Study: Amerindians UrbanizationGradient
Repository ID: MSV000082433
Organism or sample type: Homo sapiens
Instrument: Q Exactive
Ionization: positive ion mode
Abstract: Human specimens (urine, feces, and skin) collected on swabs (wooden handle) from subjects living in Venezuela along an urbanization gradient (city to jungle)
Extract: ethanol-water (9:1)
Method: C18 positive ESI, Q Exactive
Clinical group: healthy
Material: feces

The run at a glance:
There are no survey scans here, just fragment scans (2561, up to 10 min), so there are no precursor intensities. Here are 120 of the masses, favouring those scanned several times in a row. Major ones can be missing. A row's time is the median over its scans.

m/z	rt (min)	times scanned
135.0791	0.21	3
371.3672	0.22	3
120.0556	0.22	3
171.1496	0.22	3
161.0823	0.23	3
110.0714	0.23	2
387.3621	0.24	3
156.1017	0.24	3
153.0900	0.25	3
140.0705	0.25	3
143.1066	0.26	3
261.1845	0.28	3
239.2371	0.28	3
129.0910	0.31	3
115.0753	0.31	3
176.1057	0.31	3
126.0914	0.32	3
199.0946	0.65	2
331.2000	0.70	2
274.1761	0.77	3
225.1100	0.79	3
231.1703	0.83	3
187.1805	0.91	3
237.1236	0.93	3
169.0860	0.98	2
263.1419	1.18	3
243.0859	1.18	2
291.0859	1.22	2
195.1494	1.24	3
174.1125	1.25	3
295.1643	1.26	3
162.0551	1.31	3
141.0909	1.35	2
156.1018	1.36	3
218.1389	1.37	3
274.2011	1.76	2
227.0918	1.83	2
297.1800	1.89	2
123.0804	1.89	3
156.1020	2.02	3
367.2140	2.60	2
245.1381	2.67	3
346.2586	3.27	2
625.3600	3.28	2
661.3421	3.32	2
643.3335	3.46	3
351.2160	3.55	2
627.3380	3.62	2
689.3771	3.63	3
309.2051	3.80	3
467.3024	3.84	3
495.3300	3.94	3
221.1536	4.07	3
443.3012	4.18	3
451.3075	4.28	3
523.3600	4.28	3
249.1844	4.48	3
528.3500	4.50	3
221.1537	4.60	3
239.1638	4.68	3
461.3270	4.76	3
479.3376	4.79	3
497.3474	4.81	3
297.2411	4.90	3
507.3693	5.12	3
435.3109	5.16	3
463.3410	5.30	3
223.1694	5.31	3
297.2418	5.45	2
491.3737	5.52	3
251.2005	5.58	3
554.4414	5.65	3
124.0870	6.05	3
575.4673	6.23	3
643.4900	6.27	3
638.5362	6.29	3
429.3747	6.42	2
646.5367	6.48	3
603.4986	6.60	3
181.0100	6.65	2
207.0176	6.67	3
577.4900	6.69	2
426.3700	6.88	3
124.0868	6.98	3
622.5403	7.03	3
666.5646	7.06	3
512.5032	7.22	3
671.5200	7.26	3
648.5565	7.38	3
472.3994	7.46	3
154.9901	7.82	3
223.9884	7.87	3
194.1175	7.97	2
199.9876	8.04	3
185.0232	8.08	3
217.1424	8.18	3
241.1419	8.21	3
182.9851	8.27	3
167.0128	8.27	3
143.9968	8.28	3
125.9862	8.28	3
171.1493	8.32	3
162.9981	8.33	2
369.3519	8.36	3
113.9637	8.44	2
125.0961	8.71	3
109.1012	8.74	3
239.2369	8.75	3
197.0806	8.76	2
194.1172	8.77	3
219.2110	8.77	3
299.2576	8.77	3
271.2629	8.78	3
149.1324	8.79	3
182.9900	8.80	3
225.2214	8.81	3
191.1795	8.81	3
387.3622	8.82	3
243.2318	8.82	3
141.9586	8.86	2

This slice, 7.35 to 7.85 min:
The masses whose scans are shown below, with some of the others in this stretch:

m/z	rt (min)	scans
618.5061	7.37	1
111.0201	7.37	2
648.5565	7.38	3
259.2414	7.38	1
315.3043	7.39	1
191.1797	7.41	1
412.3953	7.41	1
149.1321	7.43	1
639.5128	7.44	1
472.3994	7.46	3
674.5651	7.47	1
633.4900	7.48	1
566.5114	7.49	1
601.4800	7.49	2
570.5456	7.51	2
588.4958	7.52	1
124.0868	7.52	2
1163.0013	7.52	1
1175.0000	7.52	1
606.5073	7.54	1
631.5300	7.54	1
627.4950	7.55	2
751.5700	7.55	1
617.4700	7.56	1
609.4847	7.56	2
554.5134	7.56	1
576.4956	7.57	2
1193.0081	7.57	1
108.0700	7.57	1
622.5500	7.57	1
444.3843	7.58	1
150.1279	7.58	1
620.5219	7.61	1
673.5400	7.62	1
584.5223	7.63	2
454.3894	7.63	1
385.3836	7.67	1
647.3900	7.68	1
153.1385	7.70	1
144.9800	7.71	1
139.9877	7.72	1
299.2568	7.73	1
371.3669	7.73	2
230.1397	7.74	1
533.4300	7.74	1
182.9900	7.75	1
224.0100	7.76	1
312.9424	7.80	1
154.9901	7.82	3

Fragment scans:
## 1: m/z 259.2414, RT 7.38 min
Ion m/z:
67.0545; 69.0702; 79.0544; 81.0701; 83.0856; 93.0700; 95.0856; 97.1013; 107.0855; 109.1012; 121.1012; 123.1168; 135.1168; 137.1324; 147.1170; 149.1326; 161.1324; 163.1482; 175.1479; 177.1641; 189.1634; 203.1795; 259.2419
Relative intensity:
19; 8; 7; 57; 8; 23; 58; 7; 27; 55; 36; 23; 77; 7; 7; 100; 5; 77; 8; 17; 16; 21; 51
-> The ion is C19H31+.
Assigned peaks: 67.0545: C5H7+; 69.0702: C5H9+; 79.0544: C6H7+; 81.0701: C6H9+; 83.0856: C6H11+; 93.0700: C7H9+; 95.0856: C7H11+; 97.1013: C7H13+; 107.0855: C8H11+; 109.1012: C8H13+; 123.1168: C9H15+; 137.1324: C10H17+; 147.1170: C11H15+; 149.1326: C11H17+; 161.1324: C12H17+ loss of C7H14; 163.1482: C12H19+ loss of C7H12; 175.1479: C13H19+ loss of C6H12; 177.1641: C13H21+ loss of C6H10; 189.1634: C14H21+ loss of C5H10; 203.1795: C15H23+ loss of C4H8; 259.2419: precursor

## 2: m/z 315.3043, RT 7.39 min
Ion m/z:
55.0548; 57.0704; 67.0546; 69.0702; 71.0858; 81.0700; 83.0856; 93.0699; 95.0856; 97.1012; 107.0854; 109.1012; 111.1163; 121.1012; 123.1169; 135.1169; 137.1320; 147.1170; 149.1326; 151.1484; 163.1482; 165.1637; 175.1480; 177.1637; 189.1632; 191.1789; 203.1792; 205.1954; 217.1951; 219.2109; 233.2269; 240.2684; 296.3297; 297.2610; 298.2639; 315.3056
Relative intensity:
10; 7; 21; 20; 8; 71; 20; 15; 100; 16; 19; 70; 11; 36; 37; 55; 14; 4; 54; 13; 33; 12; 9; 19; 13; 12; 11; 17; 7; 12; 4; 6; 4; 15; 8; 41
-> The ion is C23H39+.
Assigned peaks: 55.0548: C4H7+; 57.0704: C4H9+; 67.0546: C5H7+; 69.0702: C5H9+; 71.0858: C5H11+; 81.0700: C6H9+; 83.0856: C6H11+; 93.0699: C7H9+; 95.0856: C7H11+; 97.1012: C7H13+; 107.0854: C8H11+; 109.1012: C8H13+; 111.1163: C8H15+; 123.1169: C9H15+; 137.1320: C10H17+; 149.1326: C11H17+; 151.1484: C11H19+; 163.1482: C12H19+; 165.1637: C12H21+; 175.1480: C13H19+; 177.1637: C13H21+; 189.1632: C14H21+; 191.1789: C14H23+; 203.1792: C15H23+; 205.1954: C15H25+; 217.1951: C16H25+ loss of C7H14; 219.2109: C16H27+ loss of C7H12; 315.3056: precursor

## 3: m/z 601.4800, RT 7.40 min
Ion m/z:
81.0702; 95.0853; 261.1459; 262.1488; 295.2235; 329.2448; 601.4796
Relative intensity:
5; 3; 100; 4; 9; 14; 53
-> The ion is C36H66NaO5+. Another ion of the same compound would help confirm this.
Assigned peaks: 81.0702: C6H9+; 261.1459: C14H22NaO3+; 295.2235: C16H32NaO3+; 329.2448: C20H34NaO2+; 601.4796: precursor

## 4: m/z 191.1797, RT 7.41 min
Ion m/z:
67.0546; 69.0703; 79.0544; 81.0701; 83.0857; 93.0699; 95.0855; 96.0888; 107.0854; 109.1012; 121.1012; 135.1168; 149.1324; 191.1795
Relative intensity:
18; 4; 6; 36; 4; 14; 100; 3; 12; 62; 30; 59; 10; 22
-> The ion is C14H23+.
Assigned peaks: 67.0546: C5H7+; 69.0703: C5H9+; 79.0544: C6H7+; 81.0701: C6H9+; 93.0699: C7H9+ loss of C7H14; 95.0855: C7H11+ loss of C7H12; 107.0854: C8H11+ loss of C6H12; 109.1012: C8H13+ loss of C6H10; 149.1324: C11H17+ loss of C3H6; 191.1795: precursor

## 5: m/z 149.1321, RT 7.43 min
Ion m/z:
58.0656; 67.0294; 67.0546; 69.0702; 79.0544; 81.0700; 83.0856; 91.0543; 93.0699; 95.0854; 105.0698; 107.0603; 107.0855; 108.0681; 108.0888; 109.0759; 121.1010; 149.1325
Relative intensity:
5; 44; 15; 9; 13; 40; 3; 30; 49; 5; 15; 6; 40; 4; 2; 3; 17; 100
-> The ion is C11H17+.
Assigned peaks: 67.0546: C5H7+ loss of C6H10; 69.0702: C5H9+ loss of C6H8; 79.0544: C6H7+ loss of C5H10; 81.0700: C6H9+ loss of C5H8; 83.0856: C6H11+ loss of C5H6; 91.0543: C7H7+ loss of C4H10; 93.0699: C7H9+ loss of C4H8; 95.0854: C7H11+ loss of C4H6; 105.0698: C8H9+ loss of C3H8; 107.0855: C8H11+ loss of C3H6; 149.1325: precursor
Ranked candidates for C11H18O [M+H-H2O]+: 11% 2-(4-methylcyclohex-3-en-1-yl)but-3-en-2-ol, C=CC(C)(O)C1CC=C(C)CC1; 11% Nopol, CC1(C)C2CC=C(CCO)C1C2; 11% 2,5,5-trimethyl-6-methylidenebicyclo[2.2.1]heptan-2-ol, C=C1C2CC(CC2(C)O)C1(C)C; 67% not listed

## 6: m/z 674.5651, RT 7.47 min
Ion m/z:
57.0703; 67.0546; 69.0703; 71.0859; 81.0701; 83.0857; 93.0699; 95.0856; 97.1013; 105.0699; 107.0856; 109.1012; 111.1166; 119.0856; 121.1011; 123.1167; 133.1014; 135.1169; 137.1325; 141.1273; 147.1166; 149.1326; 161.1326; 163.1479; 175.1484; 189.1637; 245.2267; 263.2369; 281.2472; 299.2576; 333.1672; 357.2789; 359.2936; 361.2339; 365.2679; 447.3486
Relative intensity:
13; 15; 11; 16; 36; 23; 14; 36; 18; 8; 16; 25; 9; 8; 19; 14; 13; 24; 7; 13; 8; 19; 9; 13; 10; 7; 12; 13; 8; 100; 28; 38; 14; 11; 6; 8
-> Small ions: 163.1479 C12H19+, 161.1326 C12H17+, 149.1326 C11H17+, 147.1166 C11H15+, 137.1325 C10H17+, 123.1167 C9H15+, 119.0856 C9H11+, 111.1166 C8H15+, 109.1012 C8H13+, 107.0856 C8H11+, 105.0699 C8H9+, 97.1013 C7H13+, 95.0856 C7H11+, 93.0699 C7H9+, 83.0857 C6H11+, 81.0701 C6H9+, 71.0859 C5H11+, 69.0703 C5H9+, 67.0546 C5H7+, 57.0703 C4H9+. No confident formula. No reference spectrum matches.

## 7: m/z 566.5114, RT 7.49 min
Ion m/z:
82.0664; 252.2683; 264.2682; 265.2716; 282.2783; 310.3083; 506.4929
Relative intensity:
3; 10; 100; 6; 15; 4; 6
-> [M+H]+ of Cer 35:2;O3, C35H67NO4.
Assigned peaks: 252.2683: C17H34N+; 264.2682: C18H34N+; 282.2783: C18H36NO+; 506.4929: C33H64NO2+ loss of C2H4O2

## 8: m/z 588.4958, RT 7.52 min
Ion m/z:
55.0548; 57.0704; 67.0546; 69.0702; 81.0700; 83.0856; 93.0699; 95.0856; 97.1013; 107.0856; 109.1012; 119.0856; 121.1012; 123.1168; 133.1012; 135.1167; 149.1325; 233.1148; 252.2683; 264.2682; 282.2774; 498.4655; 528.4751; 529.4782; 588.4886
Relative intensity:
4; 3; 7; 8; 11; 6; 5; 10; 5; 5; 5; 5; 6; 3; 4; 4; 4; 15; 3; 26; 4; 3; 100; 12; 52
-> Elutes with scan 7, and the two masses fit one molecule, C35H67NO4, as [M+H]+ there and [M+Na]+ here. Without that clue: Precursor loses C2H4O2 to 528.4751. Small ions: 109.1012 C8H13+, 95.0856 C7H11+, 93.0699 C7H9+, 83.0856 C6H11+, 81.0700 C6H9+, 69.0702 C5H9+, 67.0546 C5H7+. No confident formula. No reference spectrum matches.

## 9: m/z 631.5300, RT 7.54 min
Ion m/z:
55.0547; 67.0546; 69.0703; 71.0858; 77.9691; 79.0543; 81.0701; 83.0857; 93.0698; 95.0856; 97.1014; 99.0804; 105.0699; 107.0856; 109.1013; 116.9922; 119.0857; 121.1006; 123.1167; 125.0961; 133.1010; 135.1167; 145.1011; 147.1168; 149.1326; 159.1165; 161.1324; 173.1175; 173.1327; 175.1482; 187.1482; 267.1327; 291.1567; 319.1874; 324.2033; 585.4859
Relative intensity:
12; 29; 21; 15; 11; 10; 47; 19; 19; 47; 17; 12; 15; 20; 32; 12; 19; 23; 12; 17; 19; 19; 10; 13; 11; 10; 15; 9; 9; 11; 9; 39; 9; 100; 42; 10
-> Ion formula probably C40H71O5+.
Assigned peaks: 55.0547: C4H7+; 67.0546: C5H7+; 69.0703: C5H9+; 71.0858: C5H11+; 79.0543: C6H7+; 81.0701: C6H9+; 83.0857: C6H11+; 93.0698: C7H9+; 95.0856: C7H11+; 97.1014: C7H13+; 99.0804: C6H11O+; 105.0699: C8H9+; 107.0856: C8H11+; 109.1013: C8H13+; 119.0857: C9H11+; 123.1167: C9H15+; 125.0961: C8H13O+; 145.1011: C11H13+; 147.1168: C11H15+; 149.1326: C11H17+; 159.1165: C12H15+; 161.1324: C12H17+; 173.1175: C9H17O3+; 173.1327: C13H17+; 175.1482: C13H19+; 187.1482: C14H19+; 585.4859: C38H65O4+ loss of C2H6O

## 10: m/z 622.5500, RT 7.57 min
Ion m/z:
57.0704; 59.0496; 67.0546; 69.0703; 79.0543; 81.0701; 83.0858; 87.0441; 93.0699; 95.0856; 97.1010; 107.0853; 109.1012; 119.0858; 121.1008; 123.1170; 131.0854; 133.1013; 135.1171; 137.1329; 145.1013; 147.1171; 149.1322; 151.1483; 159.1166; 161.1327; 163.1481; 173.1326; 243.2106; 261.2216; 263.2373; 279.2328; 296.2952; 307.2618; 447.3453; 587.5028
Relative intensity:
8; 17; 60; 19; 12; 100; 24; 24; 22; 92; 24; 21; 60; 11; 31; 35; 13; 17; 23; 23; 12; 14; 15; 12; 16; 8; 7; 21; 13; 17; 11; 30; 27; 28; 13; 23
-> Small ions: 173.1326 C13H17+, 163.1481 C12H19+, 161.1327 C12H17+, 159.1166 C12H15+, 151.1483 C11H19+, 149.1322 C11H17+, 147.1171 C11H15+, 145.1013 C11H13+, 137.1329 C10H17+, 131.0854 C10H11+, 123.1170 C9H15+, 119.0858 C9H11+, 109.1012 C8H13+, 107.0853 C8H11+, 97.1010 C7H13+, 95.0856 C7H11+, 93.0699 C7H9+, 87.0441 C4H7O2+, 83.0858 C6H11+, 81.0701 C6H9+, 79.0543 C6H7+, 69.0703 C5H9+, 67.0546 C5H7+, 59.0496 C3H7O+, 57.0704 C4H9+. No confident formula. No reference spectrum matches.

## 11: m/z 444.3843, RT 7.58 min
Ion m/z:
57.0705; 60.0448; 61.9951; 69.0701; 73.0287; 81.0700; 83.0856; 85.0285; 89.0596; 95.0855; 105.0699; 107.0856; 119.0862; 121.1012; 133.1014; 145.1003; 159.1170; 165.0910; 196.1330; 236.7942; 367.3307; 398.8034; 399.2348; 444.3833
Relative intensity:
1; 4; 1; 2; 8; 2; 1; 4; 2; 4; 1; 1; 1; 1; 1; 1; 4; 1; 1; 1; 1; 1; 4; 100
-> Ion formula probably C29H50NO2+. This scan alone may not settle the call.
Assigned peaks: 57.0705: C4H9+; 60.0448: C2H6NO+; 69.0701: C5H9+; 73.0287: C3H5O2+; 81.0700: C6H9+; 83.0856: C6H11+; 85.0285: C4H5O2+; 95.0855: C7H11+; 105.0699: C8H9+; 107.0856: C8H11+; 119.0862: C9H11+; 145.1003: C11H13+; 159.1170: C12H15+; 165.0910: C10H13O2+; 196.1330: C11H18NO2+; 444.3833: precursor

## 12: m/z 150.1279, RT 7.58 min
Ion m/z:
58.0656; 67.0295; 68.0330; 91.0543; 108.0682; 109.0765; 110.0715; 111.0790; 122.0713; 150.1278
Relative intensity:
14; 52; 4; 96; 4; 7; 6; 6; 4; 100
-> The ion is C10H16N+. Class: Benzene and substituted derivatives.
Assigned peaks: 58.0656: C3H8N+ loss of C7H8; 91.0543: C7H7+ loss of C3H9N; 150.1278: precursor

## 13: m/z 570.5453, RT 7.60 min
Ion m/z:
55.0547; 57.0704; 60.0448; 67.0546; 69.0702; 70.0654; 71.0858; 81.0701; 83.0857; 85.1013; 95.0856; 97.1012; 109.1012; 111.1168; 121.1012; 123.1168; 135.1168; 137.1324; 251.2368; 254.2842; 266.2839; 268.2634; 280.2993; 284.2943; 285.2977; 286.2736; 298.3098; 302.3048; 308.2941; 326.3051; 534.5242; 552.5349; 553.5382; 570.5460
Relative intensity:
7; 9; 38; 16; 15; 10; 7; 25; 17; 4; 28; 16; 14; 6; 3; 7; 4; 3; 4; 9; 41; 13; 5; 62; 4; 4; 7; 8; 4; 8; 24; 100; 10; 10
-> Ion C35H72NO4+, likely [M+H]+ of C35H71NO4; structure open.
Assigned peaks: 55.0547: C4H7+; 57.0704: C4H9+; 60.0448: C2H6NO+; 67.0546: C5H7+; 69.0702: C5H9+; 70.0654: C4H8N+; 71.0858: C5H11+; 81.0701: C6H9+; 83.0857: C6H11+; 95.0856: C7H11+; 97.1012: C7H13+; 109.1012: C8H13+; 111.1168: C8H15+; 123.1168: C9H15+; 254.2842: C17H36N+; 266.2839: C18H36N+; 268.2634: C17H34NO+; 280.2993: C19H38N+; 284.2943: C18H38NO+; 286.2736: C17H36NO2+; 298.3098: C19H40NO+; 302.3048: C18H40NO2+; 326.3051: C20H40NO2+; 534.5242: C35H68NO2+ loss of 2 H2O; 552.5349: C35H70NO3+ loss of H2O; 570.5460: precursor

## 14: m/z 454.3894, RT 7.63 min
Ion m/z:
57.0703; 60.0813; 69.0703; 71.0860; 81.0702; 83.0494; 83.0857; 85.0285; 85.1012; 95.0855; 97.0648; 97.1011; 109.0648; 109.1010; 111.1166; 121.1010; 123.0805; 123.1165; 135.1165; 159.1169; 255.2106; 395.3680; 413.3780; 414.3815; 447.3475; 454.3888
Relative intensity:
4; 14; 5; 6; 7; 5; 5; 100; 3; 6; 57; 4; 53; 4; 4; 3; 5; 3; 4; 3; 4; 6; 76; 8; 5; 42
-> Level 3: CAR 20:1 | C27H51NO4 | [M+H]+. Double-bond position and branching are not determined.
Assigned peaks: 57.0703: C4H9+; 60.0813: C3H10N+; 69.0703: C5H9+; 71.0860: C5H11+; 81.0702: C6H9+; 83.0494: C5H7O+; 83.0857: C6H11+; 85.0285: C4H5O2+; 95.0855: C7H11+; 97.0648: C6H9O+; 97.1011: C7H13+; 109.0648: C7H9O+; 109.1010: C8H13+; 111.1166: C8H15+; 123.0805: C8H11O+; 454.3888: precursor

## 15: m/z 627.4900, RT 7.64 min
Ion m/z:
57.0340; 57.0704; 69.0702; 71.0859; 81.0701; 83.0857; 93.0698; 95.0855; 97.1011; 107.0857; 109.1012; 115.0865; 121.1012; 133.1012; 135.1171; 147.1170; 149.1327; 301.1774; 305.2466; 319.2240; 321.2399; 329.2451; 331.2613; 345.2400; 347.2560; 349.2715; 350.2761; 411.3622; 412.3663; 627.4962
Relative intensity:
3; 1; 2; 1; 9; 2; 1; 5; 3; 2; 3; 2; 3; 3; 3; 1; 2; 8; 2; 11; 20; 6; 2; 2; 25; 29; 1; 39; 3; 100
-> Ion C38H68NaO5+, likely [M+Na]+ of C38H68O5; structure open.
Assigned peaks: 57.0340: C3H5O+; 69.0702: C5H9+; 81.0701: C6H9+; 83.0857: C6H11+; 95.0855: C7H11+; 97.1011: C7H13+; 107.0857: C8H11+; 109.1012: C8H13+; 149.1327: C11H17+; 301.1774: C17H26NaO3+; 319.2240: C18H32NaO3+; 321.2399: C18H34NaO3+; 329.2451: C20H34NaO2+; 345.2400: C20H34NaO3+; 627.4962: precursor

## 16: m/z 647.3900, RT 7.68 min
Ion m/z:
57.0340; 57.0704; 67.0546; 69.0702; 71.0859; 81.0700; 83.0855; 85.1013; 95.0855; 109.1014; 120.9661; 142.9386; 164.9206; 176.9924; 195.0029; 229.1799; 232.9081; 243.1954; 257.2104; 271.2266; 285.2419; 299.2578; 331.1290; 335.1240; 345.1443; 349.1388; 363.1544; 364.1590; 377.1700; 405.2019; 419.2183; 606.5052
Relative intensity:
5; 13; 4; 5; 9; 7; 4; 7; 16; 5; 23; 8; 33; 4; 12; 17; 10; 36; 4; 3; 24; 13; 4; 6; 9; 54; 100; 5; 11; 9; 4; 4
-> Small ions: 109.1014 C8H13+, 95.0855 C7H11+, 85.1013 C6H13+, 81.0700 C6H9+, 71.0859 C5H11+, 57.0704 C4H9+. No confident formula. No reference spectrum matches.

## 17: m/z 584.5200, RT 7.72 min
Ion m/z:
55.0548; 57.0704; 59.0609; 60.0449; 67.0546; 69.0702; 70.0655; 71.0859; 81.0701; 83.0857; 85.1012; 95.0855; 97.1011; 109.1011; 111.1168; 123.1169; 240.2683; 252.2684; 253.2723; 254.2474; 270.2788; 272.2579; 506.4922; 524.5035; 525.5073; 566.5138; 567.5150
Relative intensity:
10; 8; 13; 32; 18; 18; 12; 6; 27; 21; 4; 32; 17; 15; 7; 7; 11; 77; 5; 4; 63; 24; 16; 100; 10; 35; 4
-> Ion C35H70NO5+, likely [M+H]+ of C35H69NO5; structure open.
Assigned peaks: 55.0548: C4H7+; 57.0704: C4H9+; 60.0449: C2H6NO+; 67.0546: C5H7+; 69.0702: C5H9+; 70.0655: C4H8N+; 71.0859: C5H11+; 81.0701: C6H9+; 83.0857: C6H11+; 95.0855: C7H11+; 97.1011: C7H13+; 109.1011: C8H13+; 111.1168: C8H15+; 123.1169: C9H15+; 240.2683: C16H34N+; 252.2684: C17H34N+; 270.2788: C17H36NO+; 272.2579: C16H34NO2+; 506.4922: C33H64NO2+ loss of C2H6O3; 524.5035: C33H66NO3+ loss of C2H4O2; 566.5138: C35H68NO4+ loss of H2O

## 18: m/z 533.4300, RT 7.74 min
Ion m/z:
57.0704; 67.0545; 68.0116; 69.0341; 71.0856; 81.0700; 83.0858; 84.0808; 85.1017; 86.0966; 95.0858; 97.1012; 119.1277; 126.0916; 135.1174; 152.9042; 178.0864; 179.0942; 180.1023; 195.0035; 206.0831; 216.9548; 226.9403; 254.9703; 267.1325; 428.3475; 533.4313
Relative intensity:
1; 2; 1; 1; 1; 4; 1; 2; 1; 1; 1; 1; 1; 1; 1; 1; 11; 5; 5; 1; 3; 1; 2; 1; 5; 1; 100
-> Small ions: 97.1012 C7H13+, 95.0858 C7H11+, 86.0966 C5H12N+, 85.1017 C6H13+, 84.0808 C5H10N+, 83.0858 C6H11+, 81.0700 C6H9+, 71.0856 C5H11+, 69.0341 C4H5O+, 67.0545 C5H7+, 57.0704 C4H9+. Candidate ion formulas, none certain: C32H57N2O4+ 0.39. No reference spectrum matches.

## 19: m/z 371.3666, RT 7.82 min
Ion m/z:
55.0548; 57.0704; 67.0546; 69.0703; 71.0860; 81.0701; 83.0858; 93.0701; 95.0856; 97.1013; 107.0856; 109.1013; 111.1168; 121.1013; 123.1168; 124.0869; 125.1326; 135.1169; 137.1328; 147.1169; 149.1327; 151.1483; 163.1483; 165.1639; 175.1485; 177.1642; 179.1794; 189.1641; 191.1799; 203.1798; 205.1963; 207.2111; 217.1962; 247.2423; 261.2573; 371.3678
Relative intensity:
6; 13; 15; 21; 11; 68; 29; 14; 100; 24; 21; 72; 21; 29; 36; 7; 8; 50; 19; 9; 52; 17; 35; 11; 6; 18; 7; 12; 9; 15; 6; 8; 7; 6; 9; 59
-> The ion is C27H47+.
Assigned peaks: 55.0548: C4H7+; 57.0704: C4H9+; 67.0546: C5H7+; 69.0703: C5H9+; 71.0860: C5H11+; 81.0701: C6H9+; 83.0858: C6H11+; 93.0701: C7H9+; 95.0856: C7H11+; 97.1013: C7H13+; 107.0856: C8H11+; 109.1013: C8H13+; 111.1168: C8H15+; 123.1168: C9H15+; 125.1326: C9H17+; 137.1328: C10H17+; 147.1169: C11H15+; 149.1327: C11H17+; 151.1483: C11H19+; 163.1483: C12H19+; 165.1639: C12H21+; 175.1485: C13H19+; 177.1642: C13H21+; 179.1794: C13H23+; 189.1641: C14H21+; 191.1799: C14H23+; 203.1798: C15H23+; 205.1963: C15H25+; 207.2111: C15H27+; 217.1962: C16H25+; 247.2423: C18H31+; 261.2573: C19H33+; 371.3678: precursor

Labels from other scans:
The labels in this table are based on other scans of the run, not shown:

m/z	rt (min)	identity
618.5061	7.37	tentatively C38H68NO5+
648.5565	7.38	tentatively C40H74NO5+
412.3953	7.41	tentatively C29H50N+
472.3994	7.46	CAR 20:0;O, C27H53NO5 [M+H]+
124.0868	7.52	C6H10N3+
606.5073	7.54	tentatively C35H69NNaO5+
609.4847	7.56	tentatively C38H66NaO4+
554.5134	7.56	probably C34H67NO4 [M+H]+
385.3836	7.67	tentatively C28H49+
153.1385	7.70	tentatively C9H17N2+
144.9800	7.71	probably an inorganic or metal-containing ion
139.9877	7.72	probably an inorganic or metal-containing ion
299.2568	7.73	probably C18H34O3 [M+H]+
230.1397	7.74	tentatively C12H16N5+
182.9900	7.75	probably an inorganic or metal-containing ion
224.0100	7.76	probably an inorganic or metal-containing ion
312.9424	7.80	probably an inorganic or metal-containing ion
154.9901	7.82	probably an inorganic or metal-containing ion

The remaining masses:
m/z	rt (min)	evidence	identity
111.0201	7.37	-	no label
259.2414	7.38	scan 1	C19H31+
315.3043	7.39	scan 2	C23H39+
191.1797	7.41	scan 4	C14H23+
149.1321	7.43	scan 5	C11H17+
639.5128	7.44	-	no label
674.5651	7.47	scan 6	no label
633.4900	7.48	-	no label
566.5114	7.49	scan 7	Cer 35:2;O3, C35H67NO4 [M+H]+
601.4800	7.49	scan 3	probably C36H66NaO5+
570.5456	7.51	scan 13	probably C35H71NO4 [M+H]+
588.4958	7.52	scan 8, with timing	probably [M+Na]+ of the molecule that gives 566.5114 (Cer 35:2;O3)
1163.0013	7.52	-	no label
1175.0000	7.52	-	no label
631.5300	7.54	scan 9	tentatively C40H71O5+
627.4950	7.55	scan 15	probably C38H68O5 [M+Na]+
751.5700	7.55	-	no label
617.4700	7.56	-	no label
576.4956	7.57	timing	probably [M+Na]+ of the molecule that gives 554.5134 (C34H67NO4)
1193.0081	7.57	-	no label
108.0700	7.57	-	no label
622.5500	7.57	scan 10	no label
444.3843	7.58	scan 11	tentatively C29H50NO2+
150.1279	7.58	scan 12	C10H16N+
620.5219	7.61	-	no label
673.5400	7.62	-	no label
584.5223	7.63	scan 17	probably C35H69NO5 [M+H]+
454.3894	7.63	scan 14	CAR 20:1, C27H51NO4 [M+H]+
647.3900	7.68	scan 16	no label
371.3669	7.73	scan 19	C27H47+
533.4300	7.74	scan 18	no label

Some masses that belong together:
- At 7.49 min, 2 masses probably come from one molecule, Cer 35:2;O3 (C35H67NO4): 566.5114 [M+H]+ and 588.4958 [M+Na]+.
- At 7.56 min, 2 masses probably come from one molecule, C34H67NO4: 554.5134 [M+H]+ and 576.4956 [M+Na]+.